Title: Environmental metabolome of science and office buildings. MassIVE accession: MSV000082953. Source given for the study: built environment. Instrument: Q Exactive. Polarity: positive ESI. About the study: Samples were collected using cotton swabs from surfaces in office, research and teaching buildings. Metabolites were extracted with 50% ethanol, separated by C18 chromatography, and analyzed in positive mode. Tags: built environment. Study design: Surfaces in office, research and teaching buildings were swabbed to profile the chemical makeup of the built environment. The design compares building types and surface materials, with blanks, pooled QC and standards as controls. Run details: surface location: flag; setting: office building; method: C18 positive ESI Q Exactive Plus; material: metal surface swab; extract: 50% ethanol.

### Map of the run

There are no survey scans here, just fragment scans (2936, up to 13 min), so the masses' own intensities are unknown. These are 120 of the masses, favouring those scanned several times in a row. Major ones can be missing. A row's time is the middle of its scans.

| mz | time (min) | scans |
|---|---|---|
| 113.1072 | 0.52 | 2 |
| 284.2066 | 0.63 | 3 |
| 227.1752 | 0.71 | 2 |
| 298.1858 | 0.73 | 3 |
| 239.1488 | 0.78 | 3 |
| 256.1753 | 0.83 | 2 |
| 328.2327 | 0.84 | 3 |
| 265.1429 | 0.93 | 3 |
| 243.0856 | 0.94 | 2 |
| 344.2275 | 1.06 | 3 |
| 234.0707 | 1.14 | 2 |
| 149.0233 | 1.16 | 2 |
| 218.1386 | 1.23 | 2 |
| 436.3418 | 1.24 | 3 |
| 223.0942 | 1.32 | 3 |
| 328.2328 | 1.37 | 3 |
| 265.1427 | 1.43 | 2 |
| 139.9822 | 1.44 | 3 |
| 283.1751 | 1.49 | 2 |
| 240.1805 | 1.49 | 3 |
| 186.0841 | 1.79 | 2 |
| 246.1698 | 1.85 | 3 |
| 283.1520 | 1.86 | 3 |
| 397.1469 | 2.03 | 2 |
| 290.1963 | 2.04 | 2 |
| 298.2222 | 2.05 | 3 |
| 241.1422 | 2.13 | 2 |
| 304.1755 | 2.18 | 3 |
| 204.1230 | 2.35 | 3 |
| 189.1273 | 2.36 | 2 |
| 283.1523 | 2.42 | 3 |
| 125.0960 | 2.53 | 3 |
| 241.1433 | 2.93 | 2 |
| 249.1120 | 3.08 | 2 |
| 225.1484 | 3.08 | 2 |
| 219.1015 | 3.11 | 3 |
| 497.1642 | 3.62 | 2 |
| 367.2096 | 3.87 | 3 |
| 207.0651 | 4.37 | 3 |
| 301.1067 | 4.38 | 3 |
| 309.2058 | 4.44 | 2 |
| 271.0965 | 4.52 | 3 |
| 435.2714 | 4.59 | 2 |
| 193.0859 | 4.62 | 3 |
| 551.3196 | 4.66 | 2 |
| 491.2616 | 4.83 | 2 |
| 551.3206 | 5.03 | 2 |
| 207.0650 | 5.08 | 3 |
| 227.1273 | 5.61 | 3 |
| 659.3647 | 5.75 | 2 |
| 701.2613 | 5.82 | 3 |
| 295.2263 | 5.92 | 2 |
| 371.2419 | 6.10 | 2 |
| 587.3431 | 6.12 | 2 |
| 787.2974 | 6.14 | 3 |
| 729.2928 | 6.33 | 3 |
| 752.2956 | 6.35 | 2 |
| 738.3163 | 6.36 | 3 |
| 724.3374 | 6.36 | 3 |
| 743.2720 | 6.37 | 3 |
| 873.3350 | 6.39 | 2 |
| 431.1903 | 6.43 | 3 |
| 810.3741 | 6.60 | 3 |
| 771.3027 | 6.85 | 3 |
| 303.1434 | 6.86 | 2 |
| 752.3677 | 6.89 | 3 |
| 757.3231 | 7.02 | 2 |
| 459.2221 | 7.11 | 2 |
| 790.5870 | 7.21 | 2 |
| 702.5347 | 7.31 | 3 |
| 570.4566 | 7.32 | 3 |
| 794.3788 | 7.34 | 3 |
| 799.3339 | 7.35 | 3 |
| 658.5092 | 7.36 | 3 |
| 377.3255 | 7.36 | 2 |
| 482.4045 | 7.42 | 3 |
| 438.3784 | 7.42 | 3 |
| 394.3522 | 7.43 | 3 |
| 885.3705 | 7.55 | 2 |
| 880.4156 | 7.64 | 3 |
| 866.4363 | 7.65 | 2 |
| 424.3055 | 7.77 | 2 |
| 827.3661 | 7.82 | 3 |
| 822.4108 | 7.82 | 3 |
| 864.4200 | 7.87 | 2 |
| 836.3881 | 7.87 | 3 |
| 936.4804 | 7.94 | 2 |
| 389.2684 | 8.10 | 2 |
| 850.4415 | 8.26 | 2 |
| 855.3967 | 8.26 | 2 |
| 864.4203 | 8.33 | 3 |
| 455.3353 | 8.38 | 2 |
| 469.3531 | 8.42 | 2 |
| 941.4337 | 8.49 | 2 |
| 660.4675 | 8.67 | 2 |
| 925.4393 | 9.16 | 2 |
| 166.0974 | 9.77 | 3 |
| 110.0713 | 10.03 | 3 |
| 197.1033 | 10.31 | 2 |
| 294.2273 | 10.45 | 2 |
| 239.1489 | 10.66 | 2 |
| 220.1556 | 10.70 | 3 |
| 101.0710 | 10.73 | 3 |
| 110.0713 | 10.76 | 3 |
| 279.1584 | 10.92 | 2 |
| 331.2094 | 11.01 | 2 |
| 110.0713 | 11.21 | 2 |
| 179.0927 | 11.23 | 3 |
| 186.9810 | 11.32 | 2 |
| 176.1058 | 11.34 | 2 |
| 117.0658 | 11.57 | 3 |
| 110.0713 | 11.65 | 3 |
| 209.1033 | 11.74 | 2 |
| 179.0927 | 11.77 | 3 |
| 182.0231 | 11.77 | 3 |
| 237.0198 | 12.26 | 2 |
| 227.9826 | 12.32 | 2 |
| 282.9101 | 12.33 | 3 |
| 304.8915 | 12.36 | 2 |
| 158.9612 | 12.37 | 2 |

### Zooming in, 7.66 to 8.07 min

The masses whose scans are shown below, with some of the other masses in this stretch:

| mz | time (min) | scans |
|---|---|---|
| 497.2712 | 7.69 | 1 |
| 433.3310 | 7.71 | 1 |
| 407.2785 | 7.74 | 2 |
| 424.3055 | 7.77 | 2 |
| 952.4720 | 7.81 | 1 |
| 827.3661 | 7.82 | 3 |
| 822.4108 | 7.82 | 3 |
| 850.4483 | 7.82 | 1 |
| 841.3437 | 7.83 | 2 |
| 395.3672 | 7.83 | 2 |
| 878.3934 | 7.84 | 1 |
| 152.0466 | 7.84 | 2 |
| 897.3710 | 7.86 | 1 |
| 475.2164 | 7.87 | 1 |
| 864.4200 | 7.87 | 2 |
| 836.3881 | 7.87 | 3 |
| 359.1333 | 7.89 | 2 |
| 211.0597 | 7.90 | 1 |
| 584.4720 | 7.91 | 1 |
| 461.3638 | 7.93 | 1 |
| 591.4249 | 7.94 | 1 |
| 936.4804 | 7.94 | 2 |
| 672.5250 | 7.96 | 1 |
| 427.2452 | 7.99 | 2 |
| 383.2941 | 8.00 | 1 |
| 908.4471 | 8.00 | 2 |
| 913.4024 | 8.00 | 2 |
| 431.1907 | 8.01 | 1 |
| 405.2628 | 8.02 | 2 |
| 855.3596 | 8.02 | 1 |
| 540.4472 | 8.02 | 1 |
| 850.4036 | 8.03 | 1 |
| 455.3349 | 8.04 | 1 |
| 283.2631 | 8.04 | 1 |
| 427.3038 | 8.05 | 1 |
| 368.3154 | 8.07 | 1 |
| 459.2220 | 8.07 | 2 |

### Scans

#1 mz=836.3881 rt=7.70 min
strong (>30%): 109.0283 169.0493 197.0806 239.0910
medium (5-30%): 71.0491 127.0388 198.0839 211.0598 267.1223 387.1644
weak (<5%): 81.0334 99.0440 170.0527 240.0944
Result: By mass alone: 169.0493 C8H9O4+, 127.0388 C6H7O3+, 109.0283 C6H5O2+, 71.0491 C4H7O+.

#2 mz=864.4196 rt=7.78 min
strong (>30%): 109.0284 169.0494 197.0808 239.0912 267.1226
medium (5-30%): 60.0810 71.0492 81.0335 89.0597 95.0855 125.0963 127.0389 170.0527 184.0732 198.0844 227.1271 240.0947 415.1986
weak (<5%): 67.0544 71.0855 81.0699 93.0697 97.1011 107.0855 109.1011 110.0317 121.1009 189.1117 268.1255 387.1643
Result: Best ion formula, uncertain: C40H66NO19+.
Structure candidates for C40H62O19 [M+NH4]+, most likely first: Sucrose acetate isobutyrate, CC(=O)OCC1OC(OC2(COC(C)=O)OC(COC(=O)C(C)C)C(OC(=O)C(C)C)C2OC(=O)C(C)C)C(OC(=O)C(C)C)C(OC(=O)C(C)C)C1OC(=O)C(C)C, p=0.48; CC(=O)OCC1OC(OC2(COC(=O)C(C)C)OC(COC(C)=O)C(OC(=O)C(C)C)C2OC(=O)C(C)C)C(OC(=O)C(C)C)C(OC(=O)C(C)C)C1OC(=O)C(C)C, p=0.04; something else, p=0.48

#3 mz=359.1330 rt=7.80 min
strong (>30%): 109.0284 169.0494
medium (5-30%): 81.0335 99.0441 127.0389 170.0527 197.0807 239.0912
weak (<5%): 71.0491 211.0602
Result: Best ion formula, uncertain: C16H23O9+.

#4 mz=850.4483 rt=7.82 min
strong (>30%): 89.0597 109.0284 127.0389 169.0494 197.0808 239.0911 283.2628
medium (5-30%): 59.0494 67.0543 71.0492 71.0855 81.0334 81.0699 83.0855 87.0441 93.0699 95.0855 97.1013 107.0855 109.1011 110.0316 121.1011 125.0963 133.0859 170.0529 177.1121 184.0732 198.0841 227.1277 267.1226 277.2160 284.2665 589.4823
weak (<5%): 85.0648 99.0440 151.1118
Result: By mass alone: 169.0494 C8H9O4+, 127.0389 C6H7O3+, 109.0284 C6H5O2+, 89.0597 C4H9O2+, 71.0492 C4H7O+. Often a marker: 89.0597 (polyethylene glycol unit); isomers are possible.

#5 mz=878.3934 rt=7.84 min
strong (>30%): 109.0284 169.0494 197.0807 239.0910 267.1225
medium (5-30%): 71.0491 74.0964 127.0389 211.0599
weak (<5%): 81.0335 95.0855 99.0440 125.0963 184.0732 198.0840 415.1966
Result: By mass alone: 169.0494 C8H9O4+, 127.0389 C6H7O3+, 109.0284 C6H5O2+, 74.0964 C4H12N+, 71.0491 C4H7O+.

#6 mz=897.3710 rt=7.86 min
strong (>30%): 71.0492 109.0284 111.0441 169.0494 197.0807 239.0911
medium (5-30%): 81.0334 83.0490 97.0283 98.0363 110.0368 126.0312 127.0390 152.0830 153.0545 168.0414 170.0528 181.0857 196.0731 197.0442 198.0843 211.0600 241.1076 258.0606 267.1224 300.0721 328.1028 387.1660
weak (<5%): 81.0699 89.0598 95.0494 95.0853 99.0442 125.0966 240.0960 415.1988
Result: By mass alone: 169.0494 C8H9O4+, 127.0390 C6H7O3+, 111.0441 C6H7O2+, 109.0284 C6H5O2+, 71.0492 C4H7O+.

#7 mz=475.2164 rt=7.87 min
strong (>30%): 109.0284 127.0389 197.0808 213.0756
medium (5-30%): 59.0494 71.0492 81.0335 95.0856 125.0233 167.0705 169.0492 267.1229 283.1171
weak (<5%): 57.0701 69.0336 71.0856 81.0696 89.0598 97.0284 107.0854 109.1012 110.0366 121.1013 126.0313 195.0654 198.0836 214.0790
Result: Best ion formula, uncertain: C22H35O11+.

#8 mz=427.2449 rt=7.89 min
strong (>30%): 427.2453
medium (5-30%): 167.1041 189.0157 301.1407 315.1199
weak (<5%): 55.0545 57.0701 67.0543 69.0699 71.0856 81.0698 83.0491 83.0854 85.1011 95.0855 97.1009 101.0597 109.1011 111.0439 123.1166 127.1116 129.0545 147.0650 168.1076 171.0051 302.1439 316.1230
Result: C24H36NaO5+; most likely C24H36O5 as [M+Na]+. No structure assigned. Class: Benzene and substituted derivatives.
Structure candidates for C24H36O5 [M+Na]+, most likely first: CCCCC(CC)COC(=O)c1ccccc1C(=O)OCC(CC)CCC(C)=O (in silico), p=0.08; 2-O-octanoyl 1-O-octyl benzene-1,2-dicarboxylate, CCCCCCCCOC(=O)c1ccccc1C(=O)OC(=O)CCCCCCC, p=0.05; something else, p=0.87

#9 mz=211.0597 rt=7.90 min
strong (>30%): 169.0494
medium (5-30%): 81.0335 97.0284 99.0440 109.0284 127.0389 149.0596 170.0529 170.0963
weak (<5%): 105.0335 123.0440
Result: C10H11O5+; most likely C10H10O5 as [M+H]+. No structure assigned.

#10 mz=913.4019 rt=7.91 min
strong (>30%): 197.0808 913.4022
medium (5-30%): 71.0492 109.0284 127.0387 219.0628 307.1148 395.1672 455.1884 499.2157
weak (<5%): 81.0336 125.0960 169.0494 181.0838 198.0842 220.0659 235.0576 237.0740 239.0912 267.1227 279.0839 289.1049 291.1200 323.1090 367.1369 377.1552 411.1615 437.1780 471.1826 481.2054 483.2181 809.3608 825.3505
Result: C42H66NaO20+; most likely C42H66O20 as [M+Na]+. No structure assigned. Class: Organooxygen compounds.

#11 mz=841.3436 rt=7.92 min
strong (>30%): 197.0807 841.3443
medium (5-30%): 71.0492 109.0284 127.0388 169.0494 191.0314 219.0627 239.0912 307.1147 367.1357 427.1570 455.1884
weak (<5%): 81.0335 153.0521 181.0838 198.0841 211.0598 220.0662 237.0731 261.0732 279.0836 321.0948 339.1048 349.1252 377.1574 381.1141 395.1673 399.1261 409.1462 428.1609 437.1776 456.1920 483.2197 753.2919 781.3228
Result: By mass alone: 169.0494 C8H9O4+, 127.0388 C6H7O3+, 109.0284 C6H5O2+, 81.0335 C5H5O+, 71.0492 C4H7O+.

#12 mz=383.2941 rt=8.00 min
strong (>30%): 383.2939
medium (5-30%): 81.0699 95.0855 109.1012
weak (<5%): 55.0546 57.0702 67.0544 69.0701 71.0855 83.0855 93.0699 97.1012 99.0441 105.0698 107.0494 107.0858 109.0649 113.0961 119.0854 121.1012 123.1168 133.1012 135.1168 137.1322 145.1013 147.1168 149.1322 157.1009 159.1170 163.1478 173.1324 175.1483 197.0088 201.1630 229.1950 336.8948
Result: Composition C26H39O2+; not identified further.

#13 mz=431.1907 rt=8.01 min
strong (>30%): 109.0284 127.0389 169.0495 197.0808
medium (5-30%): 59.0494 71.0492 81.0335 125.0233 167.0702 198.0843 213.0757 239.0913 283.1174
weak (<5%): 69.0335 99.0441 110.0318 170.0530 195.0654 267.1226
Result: Best ion formula, uncertain: C20H31O10+.

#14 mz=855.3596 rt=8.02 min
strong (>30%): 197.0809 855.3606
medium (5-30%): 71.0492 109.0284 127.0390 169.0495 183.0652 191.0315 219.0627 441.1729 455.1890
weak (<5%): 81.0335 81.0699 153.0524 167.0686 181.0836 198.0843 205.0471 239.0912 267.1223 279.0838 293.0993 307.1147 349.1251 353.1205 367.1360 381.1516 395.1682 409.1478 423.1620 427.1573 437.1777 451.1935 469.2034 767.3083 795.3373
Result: By mass alone: 169.0495 C8H9O4+, 127.0390 C6H7O3+, 109.0284 C6H5O2+, 81.0335 C5H5O+, 71.0492 C4H7O+.

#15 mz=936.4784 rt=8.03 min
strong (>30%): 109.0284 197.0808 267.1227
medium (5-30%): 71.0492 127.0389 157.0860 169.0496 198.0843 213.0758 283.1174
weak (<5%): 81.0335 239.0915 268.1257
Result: C44H74NO20+; most likely C44H70O20 as [M+NH4]+. No structure assigned. Class: Organooxygen compounds.

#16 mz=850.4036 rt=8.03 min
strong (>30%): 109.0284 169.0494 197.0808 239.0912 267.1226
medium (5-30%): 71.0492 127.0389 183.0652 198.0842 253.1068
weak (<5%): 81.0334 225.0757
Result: By mass alone: 169.0494 C8H9O4+, 127.0389 C6H7O3+, 109.0284 C6H5O2+, 71.0492 C4H7O+.

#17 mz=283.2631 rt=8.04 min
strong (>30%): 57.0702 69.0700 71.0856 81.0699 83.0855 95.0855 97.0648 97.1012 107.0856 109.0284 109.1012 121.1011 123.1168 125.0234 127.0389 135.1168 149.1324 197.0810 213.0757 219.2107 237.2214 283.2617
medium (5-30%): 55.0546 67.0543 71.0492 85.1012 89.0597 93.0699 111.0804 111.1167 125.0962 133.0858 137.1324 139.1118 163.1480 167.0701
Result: Tentative: FA 18:1 (C18H34O2, [M+H]+). Belongs to fatty acid.

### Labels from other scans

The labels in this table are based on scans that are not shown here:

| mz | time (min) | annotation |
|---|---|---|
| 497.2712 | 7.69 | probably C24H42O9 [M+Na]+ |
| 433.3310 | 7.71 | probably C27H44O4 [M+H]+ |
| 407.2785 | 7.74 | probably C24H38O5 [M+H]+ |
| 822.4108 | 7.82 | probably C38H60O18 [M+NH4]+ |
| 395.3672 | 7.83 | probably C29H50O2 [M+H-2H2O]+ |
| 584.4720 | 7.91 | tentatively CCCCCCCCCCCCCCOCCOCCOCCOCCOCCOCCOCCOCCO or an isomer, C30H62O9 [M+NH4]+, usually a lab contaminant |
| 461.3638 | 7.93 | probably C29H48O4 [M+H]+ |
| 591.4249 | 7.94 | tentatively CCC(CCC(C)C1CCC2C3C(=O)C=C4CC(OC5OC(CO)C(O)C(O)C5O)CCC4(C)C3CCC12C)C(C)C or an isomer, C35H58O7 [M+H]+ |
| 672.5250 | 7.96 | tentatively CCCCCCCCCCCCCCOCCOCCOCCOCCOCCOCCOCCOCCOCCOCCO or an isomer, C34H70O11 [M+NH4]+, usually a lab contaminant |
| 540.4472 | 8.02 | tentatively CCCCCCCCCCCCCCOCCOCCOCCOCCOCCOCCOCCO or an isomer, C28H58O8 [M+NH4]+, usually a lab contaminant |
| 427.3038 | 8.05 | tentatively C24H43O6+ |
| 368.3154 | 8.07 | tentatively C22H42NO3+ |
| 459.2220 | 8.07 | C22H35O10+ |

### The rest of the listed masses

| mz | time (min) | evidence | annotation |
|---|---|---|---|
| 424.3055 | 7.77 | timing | probably [M+NH4]+ of the molecule that gives 407.2785 (C24H38O5) |
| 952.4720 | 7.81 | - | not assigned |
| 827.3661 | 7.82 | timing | probably [M+Na]+ of the molecule that gives 822.4108 (C38H60O18) |
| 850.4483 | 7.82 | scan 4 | not assigned |
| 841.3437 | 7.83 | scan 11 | not assigned |
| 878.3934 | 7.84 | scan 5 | not assigned |
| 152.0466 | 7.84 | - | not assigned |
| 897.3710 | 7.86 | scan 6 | not assigned |
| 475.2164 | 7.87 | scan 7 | tentatively C22H35O11+ |
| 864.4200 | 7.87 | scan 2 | tentatively C40H66NO19+ |
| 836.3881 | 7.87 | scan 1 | not assigned |
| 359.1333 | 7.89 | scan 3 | tentatively C16H23O9+ |
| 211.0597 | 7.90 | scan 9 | probably C10H10O5 [M+H]+ |
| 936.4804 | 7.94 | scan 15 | probably C44H70O20 [M+NH4]+ |
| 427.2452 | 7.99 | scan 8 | probably C24H36O5 [M+Na]+ |
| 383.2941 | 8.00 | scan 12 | C26H39O2+ |
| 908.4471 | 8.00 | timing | probably [M+NH4]+ of the molecule that gives 913.4024 (C42H66O20) |
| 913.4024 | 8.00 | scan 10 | probably C42H66O20 [M+Na]+ |
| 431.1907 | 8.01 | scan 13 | tentatively C20H31O10+ |
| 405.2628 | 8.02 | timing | probably [M+H]+ of the molecule that gives 427.2452 (C24H36O5) |
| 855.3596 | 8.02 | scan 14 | not assigned |
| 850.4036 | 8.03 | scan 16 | not assigned |
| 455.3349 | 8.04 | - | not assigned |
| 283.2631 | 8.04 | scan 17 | tentatively FA 18:1 or an isomer, C18H34O2 [M+H]+ |

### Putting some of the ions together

- At 7.74 min, 2 masses probably come from one molecule, C24H38O5: 407.2785 [M+H]+ and 424.3055 [M+NH4]+.
- At 7.82 min, 2 masses probably come from one molecule, C38H60O18: 822.4108 [M+NH4]+ and 827.3661 [M+Na]+.
- At 7.99 min, 2 masses probably come from one molecule, C24H36O5: 427.2452 [M+Na]+ and 405.2628 [M+H]+.
- At 8.00 min, 2 masses probably come from one molecule, C42H66O20: 913.4024 [M+Na]+ and 908.4471 [M+NH4]+.